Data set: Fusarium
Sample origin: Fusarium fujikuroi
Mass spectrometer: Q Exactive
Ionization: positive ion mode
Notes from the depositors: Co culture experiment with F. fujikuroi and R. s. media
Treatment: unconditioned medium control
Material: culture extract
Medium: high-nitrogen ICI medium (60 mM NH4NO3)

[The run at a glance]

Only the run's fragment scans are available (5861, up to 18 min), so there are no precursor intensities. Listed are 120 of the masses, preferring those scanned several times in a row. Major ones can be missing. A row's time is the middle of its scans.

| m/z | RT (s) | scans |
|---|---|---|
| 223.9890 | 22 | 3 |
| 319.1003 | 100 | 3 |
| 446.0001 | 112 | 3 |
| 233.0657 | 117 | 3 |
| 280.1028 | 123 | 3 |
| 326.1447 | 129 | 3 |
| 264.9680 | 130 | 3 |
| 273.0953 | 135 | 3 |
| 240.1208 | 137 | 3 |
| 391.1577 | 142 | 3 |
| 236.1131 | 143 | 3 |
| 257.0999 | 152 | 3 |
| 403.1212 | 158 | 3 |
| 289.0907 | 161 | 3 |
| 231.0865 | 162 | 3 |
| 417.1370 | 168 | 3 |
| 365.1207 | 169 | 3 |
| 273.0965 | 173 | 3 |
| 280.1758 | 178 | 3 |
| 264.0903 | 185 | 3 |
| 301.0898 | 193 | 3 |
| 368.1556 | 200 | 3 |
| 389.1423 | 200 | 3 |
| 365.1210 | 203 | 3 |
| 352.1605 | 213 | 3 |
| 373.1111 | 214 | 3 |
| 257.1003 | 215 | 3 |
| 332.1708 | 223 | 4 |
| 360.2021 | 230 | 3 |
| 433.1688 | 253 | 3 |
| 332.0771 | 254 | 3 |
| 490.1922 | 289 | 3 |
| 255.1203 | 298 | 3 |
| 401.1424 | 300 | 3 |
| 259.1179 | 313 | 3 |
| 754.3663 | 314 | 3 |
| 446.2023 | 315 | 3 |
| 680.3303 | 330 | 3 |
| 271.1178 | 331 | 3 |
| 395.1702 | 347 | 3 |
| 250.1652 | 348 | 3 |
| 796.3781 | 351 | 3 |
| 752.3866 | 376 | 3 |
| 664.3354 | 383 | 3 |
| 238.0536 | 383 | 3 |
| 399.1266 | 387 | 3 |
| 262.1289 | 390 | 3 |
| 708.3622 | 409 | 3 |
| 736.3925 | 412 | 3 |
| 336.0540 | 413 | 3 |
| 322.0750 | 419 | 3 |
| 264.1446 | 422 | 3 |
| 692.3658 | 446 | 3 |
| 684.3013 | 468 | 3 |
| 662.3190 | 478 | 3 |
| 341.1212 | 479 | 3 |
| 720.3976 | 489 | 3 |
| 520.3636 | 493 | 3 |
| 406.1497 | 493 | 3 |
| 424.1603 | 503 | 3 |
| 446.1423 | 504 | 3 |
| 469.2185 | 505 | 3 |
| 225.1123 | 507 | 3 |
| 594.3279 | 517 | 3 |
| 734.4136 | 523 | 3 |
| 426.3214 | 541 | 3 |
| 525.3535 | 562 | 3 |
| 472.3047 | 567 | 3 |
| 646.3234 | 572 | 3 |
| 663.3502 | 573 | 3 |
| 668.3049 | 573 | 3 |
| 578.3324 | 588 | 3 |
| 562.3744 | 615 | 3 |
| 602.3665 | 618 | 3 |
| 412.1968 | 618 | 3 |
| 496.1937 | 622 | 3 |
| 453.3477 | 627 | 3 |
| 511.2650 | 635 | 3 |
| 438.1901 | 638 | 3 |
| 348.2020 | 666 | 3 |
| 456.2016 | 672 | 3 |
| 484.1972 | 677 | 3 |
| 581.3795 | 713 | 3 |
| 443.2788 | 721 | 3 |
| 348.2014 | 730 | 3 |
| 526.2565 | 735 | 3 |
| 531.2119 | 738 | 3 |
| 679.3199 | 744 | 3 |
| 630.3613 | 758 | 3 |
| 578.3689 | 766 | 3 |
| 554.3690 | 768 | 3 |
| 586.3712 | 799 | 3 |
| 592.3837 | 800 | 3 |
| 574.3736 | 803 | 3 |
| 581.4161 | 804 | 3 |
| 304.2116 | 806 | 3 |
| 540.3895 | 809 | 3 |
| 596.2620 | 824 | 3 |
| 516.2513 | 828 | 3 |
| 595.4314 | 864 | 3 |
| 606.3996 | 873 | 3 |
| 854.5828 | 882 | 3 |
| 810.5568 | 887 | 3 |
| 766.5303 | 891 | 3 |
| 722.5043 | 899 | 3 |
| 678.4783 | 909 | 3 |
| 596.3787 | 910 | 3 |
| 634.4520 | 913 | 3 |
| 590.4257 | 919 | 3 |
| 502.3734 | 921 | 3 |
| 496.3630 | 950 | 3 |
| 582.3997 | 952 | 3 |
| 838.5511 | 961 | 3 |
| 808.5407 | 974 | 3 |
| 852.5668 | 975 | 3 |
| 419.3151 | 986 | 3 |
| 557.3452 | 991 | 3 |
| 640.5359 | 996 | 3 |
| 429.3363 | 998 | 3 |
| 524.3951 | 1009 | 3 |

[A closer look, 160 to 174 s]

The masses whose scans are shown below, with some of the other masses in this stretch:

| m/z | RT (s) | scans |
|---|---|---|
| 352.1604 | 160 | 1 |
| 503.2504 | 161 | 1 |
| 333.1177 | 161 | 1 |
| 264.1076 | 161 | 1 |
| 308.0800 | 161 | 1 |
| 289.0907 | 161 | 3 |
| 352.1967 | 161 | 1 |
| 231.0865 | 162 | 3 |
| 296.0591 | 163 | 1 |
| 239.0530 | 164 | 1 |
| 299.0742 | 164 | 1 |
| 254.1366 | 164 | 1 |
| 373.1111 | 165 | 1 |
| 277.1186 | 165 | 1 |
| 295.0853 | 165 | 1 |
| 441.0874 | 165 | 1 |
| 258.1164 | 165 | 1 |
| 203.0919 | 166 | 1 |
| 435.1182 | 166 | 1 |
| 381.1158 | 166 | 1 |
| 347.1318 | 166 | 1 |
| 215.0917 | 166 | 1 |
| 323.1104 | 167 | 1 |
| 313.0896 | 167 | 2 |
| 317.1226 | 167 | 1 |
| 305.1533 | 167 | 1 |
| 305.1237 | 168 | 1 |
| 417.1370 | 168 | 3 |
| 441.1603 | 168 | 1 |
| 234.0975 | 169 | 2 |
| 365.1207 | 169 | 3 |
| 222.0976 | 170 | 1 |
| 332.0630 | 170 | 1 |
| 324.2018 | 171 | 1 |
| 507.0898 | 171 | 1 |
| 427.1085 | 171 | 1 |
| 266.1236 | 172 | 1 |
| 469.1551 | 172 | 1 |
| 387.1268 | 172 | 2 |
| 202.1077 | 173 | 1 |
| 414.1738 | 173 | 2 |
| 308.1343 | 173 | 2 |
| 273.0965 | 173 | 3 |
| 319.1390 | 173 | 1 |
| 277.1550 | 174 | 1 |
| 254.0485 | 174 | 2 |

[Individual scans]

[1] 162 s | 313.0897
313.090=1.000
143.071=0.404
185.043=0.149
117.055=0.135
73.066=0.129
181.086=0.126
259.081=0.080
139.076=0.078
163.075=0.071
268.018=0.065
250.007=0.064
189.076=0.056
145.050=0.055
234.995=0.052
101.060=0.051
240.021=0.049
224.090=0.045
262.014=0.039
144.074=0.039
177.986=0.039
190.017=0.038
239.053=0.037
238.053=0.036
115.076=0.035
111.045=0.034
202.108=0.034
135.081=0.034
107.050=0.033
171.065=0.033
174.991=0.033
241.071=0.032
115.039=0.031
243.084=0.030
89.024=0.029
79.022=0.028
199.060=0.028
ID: Ion C12H18NaO8+, likely [M+Na]+ of C12H18O8; structure open. Another ion of the same compound would help confirm this. Confidence 0.75.
Peak assignments:
- m/z 73.066 C4H9O+
- m/z 89.024 C3H5O3+
- m/z 101.060 C5H9O2+
- m/z 107.050 C7H7O+
- m/z 111.045 C6H7O2+
- m/z 115.039 C5H7O3+
- m/z 115.076 C6H11O2+
- m/z 117.055 C5H9O3+
- m/z 135.081 C9H11O+
- m/z 139.076 C8H11O2+
- m/z 145.050 C6H9O4+
- m/z 163.075 C10H11O2+
- m/z 171.065 C8H11O4+
- m/z 181.086 C10H13O3+
- m/z 185.043 C6H10NaO5+
- m/z 189.076 C8H13O5+
- m/z 239.053 C9H12NaO6+ (loss of C3H6O2)
- m/z 241.071 C11H13O6+
- m/z 243.084 C9H16NaO6+ (loss of C3H2O2)
- m/z 259.081 C11H15O7+ (loss of CH3NaO)
- m/z 313.090 C12H18NaO8+ precursor

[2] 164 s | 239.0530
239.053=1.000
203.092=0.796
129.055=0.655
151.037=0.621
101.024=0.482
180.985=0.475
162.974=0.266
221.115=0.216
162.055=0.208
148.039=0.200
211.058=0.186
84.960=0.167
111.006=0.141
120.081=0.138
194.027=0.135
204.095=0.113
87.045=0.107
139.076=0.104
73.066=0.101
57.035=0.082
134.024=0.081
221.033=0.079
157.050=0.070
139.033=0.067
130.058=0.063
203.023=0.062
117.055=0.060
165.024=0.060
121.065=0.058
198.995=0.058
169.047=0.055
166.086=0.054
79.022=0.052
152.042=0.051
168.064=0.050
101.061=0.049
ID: Precursor loses CO to 211.058. Fragments with one fitting formula: 129.055 C6H9O3+, 117.055 C5H9O3+, 101.061 C5H9O2+, 101.024 C4H5O3+, 87.045 C4H7O2+. No confident formula. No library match.

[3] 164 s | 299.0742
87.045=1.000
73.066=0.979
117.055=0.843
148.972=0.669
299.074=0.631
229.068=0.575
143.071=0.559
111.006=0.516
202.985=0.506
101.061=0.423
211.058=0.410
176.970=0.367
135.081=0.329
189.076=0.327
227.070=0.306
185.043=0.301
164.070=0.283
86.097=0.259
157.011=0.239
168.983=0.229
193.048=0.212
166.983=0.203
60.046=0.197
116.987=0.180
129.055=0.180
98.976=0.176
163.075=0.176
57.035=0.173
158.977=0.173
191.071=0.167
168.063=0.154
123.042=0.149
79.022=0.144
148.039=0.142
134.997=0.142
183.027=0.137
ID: Precursor loses C6H8O6 to 123.042. Fragments with one fitting formula: 135.081 C9H11O+, 129.055 C6H9O3+, 117.055 C5H9O3+, 101.061 C5H9O2+, 87.045 C4H7O2+, 86.097 C5H12N+. No confident formula. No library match.

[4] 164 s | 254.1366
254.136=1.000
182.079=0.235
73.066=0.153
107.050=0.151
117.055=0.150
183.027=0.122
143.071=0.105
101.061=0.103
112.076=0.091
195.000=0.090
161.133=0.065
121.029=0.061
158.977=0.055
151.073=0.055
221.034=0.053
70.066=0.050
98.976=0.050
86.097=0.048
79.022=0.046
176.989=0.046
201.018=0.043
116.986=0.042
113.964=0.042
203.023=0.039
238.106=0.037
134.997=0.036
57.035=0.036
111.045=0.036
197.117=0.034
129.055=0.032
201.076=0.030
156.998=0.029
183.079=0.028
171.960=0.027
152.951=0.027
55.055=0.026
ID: Fragments with one fitting formula: 129.055 C6H9O3+, 117.055 C5H9O3+, 112.076 C6H10NO+, 101.061 C5H9O2+, 86.097 C5H12N+. No confident formula. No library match.

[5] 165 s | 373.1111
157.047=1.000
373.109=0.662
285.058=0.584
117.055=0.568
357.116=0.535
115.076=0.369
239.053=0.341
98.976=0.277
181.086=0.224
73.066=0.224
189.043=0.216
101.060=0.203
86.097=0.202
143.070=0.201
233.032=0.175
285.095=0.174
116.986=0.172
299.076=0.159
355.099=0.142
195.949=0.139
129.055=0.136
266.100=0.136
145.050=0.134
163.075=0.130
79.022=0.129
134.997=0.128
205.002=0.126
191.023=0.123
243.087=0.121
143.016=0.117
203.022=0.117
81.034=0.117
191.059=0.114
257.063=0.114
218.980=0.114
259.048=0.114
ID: Fragments with one fitting formula: 129.055 C6H9O3+, 117.055 C5H9O3+, 115.076 C6H11O2+, 101.060 C5H9O2+, 86.097 C5H12N+, 81.034 C5H5O+. No confident formula. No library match.

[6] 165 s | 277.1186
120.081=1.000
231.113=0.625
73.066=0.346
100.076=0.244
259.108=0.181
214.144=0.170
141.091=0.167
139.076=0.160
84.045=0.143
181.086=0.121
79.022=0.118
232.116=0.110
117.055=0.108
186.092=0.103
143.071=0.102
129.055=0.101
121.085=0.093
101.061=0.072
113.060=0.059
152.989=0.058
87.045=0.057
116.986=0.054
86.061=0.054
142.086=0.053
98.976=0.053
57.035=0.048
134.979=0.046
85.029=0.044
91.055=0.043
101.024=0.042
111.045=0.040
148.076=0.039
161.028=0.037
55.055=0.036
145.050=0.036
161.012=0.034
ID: Ion C14H17N2O4+, likely [M+H]+ of C14H16N2O4; structure open. Confidence 0.97. Class: Carboxylic acids and derivatives.
Structure candidates for C14H16N2O4 [M+H]+, most likely first:
- 3-(5-benzyl-3,6-dioxopiperazin-2-yl)propanoic acid, O=C(O)CCC1NC(=O)C(Cc2ccccc2)NC1=O, p=40%
- not listed, p=60%
Peak assignments:
- m/z 57.035 C3H5O+
- m/z 73.066 C4H9O+
- m/z 84.045 C4H6NO+
- m/z 85.029 C4H5O2+
- m/z 86.061 C4H8NO+
- m/z 87.045 C4H7O2+
- m/z 91.055 C7H7+
- m/z 100.076 C5H10NO+
- m/z 101.024 C4H5O3+
- m/z 101.061 C5H9O2+
- m/z 113.060 C6H9O2+
- m/z 117.055 C5H9O3+
- m/z 120.081 C8H10N+
- m/z 129.055 C6H9O3+
- m/z 139.076 C8H11O2+
- m/z 141.091 C8H13O2+
- m/z 142.086 C7H12NO2+
- m/z 181.086 C10H13O3+ (loss of C4H4N2O)
- m/z 186.092 C12H12NO+ (loss of C2H5NO3)
- m/z 231.113 C13H15N2O2+ (loss of CH2O2)
- m/z 259.108 C14H15N2O3+ (loss of H2O)

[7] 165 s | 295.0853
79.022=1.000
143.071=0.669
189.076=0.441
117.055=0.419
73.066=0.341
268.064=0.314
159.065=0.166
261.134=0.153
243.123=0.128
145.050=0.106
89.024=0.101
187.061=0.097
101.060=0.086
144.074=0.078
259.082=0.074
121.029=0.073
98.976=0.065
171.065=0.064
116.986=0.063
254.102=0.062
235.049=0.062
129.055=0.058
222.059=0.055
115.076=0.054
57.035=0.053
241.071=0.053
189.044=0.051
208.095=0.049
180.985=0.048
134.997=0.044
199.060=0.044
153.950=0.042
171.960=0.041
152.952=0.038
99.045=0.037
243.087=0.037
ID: Fragments with one fitting formula: 129.055 C6H9O3+, 117.055 C5H9O3+, 115.076 C6H11O2+, 101.060 C5H9O2+, 89.024 C3H5O3+. Candidate ion formulas, none certain: C11H19O7S+, score 0.11. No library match.

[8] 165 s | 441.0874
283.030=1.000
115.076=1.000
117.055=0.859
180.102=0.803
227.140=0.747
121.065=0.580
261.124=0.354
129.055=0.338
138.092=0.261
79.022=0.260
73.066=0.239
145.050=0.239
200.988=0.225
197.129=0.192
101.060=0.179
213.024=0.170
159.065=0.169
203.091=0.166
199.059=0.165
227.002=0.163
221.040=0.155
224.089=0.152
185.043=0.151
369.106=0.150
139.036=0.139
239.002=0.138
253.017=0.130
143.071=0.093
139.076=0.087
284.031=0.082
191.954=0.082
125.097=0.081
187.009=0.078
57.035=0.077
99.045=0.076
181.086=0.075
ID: Fragments with one fitting formula: 138.092 C8H12NO+, 129.055 C6H9O3+, 125.097 C8H13O+, 121.065 C8H9O+, 117.055 C5H9O3+, 115.076 C6H11O2+, 101.060 C5H9O2+, 99.045 C5H7O2+, 73.066 C4H9O+. No confident formula. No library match.

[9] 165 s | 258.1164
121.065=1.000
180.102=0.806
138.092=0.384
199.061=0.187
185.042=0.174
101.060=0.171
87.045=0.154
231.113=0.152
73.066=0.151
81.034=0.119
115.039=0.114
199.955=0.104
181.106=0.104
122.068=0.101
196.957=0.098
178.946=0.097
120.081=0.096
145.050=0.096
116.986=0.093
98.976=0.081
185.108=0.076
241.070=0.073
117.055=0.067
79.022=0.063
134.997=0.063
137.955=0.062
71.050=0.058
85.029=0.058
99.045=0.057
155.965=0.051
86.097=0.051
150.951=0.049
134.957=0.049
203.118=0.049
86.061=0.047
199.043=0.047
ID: Fragments with one fitting formula: 138.092 C8H12NO+, 121.065 C8H9O+, 120.081 C8H10N+, 117.055 C5H9O3+, 115.039 C5H7O3+, 101.060 C5H9O2+, 99.045 C5H7O2+, 87.045 C4H7O2+, 86.097 C5H12N+, 85.029 C4H5O2+, 81.034 C5H5O+. Candidate ion formulas, none certain: C12H20NO3S+, score 0.28. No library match.

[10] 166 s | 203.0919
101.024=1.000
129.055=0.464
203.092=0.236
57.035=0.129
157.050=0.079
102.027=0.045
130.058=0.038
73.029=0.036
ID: Ion C9H15O5+, likely [M+H]+ of C9H14O5; structure open. Confidence 0.95.
Structure candidates for C9H14O5 [M+H]+, most likely first:
- diethyl 2-oxopentanedioate, CCOC(=O)CCC(=O)C(=O)OCC, p=18%
- Diethyl 2-methyl-3-oxosuccinate, CCOC(=O)C(=O)C(C)C(=O)OCC, p=5%
- not listed, p=77%
Peak assignments:
- m/z 57.035 C3H5O+
- m/z 101.024 C4H5O3+
- m/z 129.055 C6H9O3+ (loss of C3H6O2)
- m/z 157.050 C7H9O4+ (loss of C2H6O)
- m/z 203.092 C9H15O5+ precursor

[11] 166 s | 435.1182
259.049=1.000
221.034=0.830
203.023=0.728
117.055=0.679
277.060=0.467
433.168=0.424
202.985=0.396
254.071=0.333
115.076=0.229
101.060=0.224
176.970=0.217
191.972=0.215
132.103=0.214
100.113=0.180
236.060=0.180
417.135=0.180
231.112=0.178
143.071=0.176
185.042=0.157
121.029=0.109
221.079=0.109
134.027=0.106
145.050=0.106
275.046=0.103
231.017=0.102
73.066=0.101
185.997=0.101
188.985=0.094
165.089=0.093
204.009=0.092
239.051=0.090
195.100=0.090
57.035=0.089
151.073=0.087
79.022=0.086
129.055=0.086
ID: Fragments with one fitting formula: 132.103 C6H14NO2+, 129.055 C6H9O3+, 117.055 C5H9O3+, 115.076 C6H11O2+, 101.060 C5H9O2+, 100.113 C6H14N+, 73.066 C4H9O+. Candidate ion formulas, none certain: C15H23N4O9S+, score 0.08. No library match.

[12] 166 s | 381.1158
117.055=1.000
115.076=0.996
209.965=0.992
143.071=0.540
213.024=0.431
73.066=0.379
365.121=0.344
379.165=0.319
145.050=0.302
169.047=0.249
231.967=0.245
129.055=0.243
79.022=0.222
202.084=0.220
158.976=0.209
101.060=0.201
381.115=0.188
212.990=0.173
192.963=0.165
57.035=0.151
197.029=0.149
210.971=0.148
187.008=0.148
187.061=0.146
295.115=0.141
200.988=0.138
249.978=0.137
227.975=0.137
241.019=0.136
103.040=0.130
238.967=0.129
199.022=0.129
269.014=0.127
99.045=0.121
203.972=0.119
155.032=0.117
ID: Fragments with one fitting formula: 129.055 C6H9O3+, 117.055 C5H9O3+, 115.076 C6H11O2+, 103.040 C4H7O3+, 101.060 C5H9O2+, 99.045 C5H7O2+. No confident formula. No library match.

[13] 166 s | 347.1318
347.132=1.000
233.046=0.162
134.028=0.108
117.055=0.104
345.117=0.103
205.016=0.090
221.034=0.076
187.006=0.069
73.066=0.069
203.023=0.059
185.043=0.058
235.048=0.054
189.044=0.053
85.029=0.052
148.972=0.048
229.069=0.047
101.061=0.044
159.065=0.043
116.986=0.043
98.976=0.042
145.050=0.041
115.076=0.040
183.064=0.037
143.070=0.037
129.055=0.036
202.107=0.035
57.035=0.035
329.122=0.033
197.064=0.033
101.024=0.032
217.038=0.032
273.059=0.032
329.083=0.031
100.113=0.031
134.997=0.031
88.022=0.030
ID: Precursor loses H2O to 329.122. Fragments with one fitting formula: 129.055 C6H9O3+, 117.055 C5H9O3+, 115.076 C6H11O2+, 101.061 C5H9O2+, 101.024 C4H5O3+, 100.113 C6H14N+, 85.029 C4H5O2+. No confident formula. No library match.

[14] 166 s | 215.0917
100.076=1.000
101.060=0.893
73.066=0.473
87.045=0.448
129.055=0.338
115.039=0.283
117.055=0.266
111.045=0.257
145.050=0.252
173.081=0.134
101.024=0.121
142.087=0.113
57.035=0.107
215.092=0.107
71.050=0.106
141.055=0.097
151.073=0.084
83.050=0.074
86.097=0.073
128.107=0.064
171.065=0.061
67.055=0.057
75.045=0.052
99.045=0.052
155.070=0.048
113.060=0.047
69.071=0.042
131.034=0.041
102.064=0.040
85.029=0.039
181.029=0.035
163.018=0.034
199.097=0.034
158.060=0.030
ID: Best ion formula, uncertain: C10H15O5+. Possibly formed in the source. Confidence 0.73.
Peak assignments:
- m/z 57.035 C3H5O+
- m/z 67.055 C5H7+
- m/z 69.071 C5H9+
- m/z 71.050 C4H7O+
- m/z 73.066 C4H9O+
- m/z 75.045 C3H7O2+
- m/z 83.050 C5H7O+
- m/z 87.045 C4H7O2+
- m/z 99.045 C5H7O2+
- m/z 101.024 C4H5O3+
- m/z 101.060 C5H9O2+
- m/z 111.045 C6H7O2+
- m/z 113.060 C6H9O2+
- m/z 115.039 C5H7O3+
- m/z 117.055 C5H9O3+ (loss of C5H6O2)
- m/z 129.055 C6H9O3+ (loss of C4H6O2)
- m/z 131.034 C5H7O4+ (loss of C5H8O)
- m/z 141.055 C7H9O3+ (loss of C3H6O2)
- m/z 145.050 C6H9O4+ (loss of C4H6O)
- m/z 155.070 C8H11O3+ (loss of C2H4O2)
- m/z 171.065 C8H11O4+ (loss of C2H4O)
- m/z 173.081 C8H13O4+ (loss of C2H2O)
- m/z 215.092 C10H15O5+ precursor

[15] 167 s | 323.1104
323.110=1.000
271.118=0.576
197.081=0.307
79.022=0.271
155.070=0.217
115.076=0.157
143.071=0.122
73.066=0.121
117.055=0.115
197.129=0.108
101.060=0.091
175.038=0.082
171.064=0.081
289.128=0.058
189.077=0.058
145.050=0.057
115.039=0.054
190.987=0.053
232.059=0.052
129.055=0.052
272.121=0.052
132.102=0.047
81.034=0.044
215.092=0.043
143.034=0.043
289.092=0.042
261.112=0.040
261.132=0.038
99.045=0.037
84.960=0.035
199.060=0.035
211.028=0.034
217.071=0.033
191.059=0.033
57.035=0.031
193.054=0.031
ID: Fragments with one fitting formula: 132.102 C6H14NO2+, 129.055 C6H9O3+, 117.055 C5H9O3+, 115.076 C6H11O2+, 115.039 C5H7O3+, 101.060 C5H9O2+, 99.045 C5H7O2+, 81.034 C5H5O+. No confident formula. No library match.

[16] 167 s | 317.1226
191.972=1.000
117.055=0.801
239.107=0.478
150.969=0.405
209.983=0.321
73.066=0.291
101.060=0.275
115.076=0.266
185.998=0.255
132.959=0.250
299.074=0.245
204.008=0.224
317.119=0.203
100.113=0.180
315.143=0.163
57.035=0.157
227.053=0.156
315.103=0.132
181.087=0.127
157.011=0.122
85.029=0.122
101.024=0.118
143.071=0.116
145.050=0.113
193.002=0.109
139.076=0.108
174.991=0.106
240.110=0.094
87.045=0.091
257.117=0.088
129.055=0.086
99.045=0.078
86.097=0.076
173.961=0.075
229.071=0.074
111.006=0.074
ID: Fragments with one fitting formula: 129.055 C6H9O3+, 117.055 C5H9O3+, 115.076 C6H11O2+, 101.060 C5H9O2+, 101.024 C4H5O3+, 100.113 C6H14N+, 99.045 C5H7O2+, 87.045 C4H7O2+, 86.097 C5H12N+, 85.029 C4H5O2+. No confident formula. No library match.

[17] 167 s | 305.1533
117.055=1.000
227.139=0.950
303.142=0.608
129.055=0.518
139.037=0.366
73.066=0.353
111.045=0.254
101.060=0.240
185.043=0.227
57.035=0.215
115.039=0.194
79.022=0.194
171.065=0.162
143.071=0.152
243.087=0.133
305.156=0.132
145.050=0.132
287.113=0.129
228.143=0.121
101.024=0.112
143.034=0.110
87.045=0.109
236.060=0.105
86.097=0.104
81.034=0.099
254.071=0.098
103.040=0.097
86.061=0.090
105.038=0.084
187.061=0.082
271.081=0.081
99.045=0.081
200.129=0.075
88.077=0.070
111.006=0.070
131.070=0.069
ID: Fragments with one fitting formula: 129.055 C6H9O3+, 117.055 C5H9O3+, 115.039 C5H7O3+, 111.045 C6H7O2+, 103.040 C4H7O3+, 101.060 C5H9O2+, 101.024 C4H5O3+, 99.045 C5H7O2+, 88.077 C4H10NO+, 87.045 C4H7O2+, 86.097 C5H12N+, 86.061 C4H8NO+, 81.034 C5H5O+. No confident formula. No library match.

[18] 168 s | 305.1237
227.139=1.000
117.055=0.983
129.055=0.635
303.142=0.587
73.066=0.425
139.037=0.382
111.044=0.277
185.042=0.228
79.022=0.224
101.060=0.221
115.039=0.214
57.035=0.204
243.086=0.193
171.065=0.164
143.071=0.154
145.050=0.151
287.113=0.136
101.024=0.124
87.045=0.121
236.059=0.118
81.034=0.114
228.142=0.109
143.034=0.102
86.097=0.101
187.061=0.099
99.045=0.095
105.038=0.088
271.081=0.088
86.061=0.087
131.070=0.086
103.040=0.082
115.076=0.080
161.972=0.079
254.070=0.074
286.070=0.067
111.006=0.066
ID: Fragments with one fitting formula: 129.055 C6H9O3+, 117.055 C5H9O3+, 115.039 C5H7O3+, 111.044 C6H7O2+, 103.040 C4H7O3+, 101.060 C5H9O2+, 101.024 C4H5O3+, 99.045 C5H7O2+, 87.045 C4H7O2+, 86.097 C5H12N+, 86.061 C4H8NO+, 81.034 C5H5O+. No confident formula. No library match.

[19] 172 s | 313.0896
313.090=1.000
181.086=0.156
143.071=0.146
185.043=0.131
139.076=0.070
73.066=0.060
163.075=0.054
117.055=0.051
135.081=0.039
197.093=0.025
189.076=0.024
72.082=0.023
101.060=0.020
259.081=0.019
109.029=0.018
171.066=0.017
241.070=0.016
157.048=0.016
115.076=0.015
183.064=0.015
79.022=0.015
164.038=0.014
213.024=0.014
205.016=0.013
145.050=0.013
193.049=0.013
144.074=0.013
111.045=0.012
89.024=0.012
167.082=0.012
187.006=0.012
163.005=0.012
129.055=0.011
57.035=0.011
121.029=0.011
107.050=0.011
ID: Fragments with one fitting formula: 135.081 C9H11O+, 129.055 C6H9O3+, 117.055 C5H9O3+, 115.076 C6H11O2+, 111.045 C6H7O2+, 109.029 C6H5O2+, 107.050 C7H7O+, 101.060 C5H9O2+, 89.024 C3H5O3+, 72.082 C4H10N+. No confident formula. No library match.

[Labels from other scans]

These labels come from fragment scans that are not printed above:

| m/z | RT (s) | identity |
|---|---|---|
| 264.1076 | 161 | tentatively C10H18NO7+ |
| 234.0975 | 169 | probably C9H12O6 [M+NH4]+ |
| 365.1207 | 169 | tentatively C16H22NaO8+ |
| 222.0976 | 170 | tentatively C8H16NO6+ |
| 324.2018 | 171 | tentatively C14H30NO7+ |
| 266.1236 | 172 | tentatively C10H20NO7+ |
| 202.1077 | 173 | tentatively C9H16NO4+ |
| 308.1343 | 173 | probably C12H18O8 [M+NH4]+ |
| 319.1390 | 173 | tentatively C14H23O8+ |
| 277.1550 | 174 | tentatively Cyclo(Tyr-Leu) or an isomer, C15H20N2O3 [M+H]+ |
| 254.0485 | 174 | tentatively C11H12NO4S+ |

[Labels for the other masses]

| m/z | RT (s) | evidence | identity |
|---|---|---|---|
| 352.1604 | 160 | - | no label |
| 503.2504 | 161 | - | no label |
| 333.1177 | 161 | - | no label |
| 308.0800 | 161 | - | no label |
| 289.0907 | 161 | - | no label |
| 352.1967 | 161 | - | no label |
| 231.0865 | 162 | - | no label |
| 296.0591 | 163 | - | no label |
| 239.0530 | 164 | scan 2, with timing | probably [M+Na]+ of the molecule that gives 234.0975 (C9H12O6) |
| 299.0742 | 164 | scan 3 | no label |
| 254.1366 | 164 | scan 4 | no label |
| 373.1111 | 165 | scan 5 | no label |
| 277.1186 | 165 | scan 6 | probably C14H16N2O4 [M+H]+ |
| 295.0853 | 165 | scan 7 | no label |
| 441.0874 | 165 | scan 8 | no label |
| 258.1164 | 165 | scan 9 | no label |
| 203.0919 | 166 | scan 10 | probably C9H14O5 [M+H]+ |
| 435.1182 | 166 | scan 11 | no label |
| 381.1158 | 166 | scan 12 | no label |
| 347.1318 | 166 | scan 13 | no label |
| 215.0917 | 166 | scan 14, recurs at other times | tentatively C10H15O5+ (perhaps background, or a peak's tail) |
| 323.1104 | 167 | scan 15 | no label |
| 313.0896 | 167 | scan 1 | probably C12H18O8 [M+Na]+ |
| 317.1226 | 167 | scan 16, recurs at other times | no label (perhaps background, or a peak's tail) |
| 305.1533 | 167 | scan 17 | no label |
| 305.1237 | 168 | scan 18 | no label |
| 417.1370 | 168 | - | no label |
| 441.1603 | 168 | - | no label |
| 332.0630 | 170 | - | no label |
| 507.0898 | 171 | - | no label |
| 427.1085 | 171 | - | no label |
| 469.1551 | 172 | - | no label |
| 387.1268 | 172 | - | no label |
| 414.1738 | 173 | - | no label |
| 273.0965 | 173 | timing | probably [M+H-H2O]+ of the molecule that gives 308.1343 (C12H18O8) |

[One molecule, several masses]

- At 169 s, 2 masses probably come from one molecule, C9H12O6: 234.0975 [M+NH4]+ and 239.0530 [M+Na]+.
- At 173 s, 2 masses probably come from one molecule, C12H18O8: 308.1343 [M+NH4]+ and 273.0965 [M+H-H2O]+.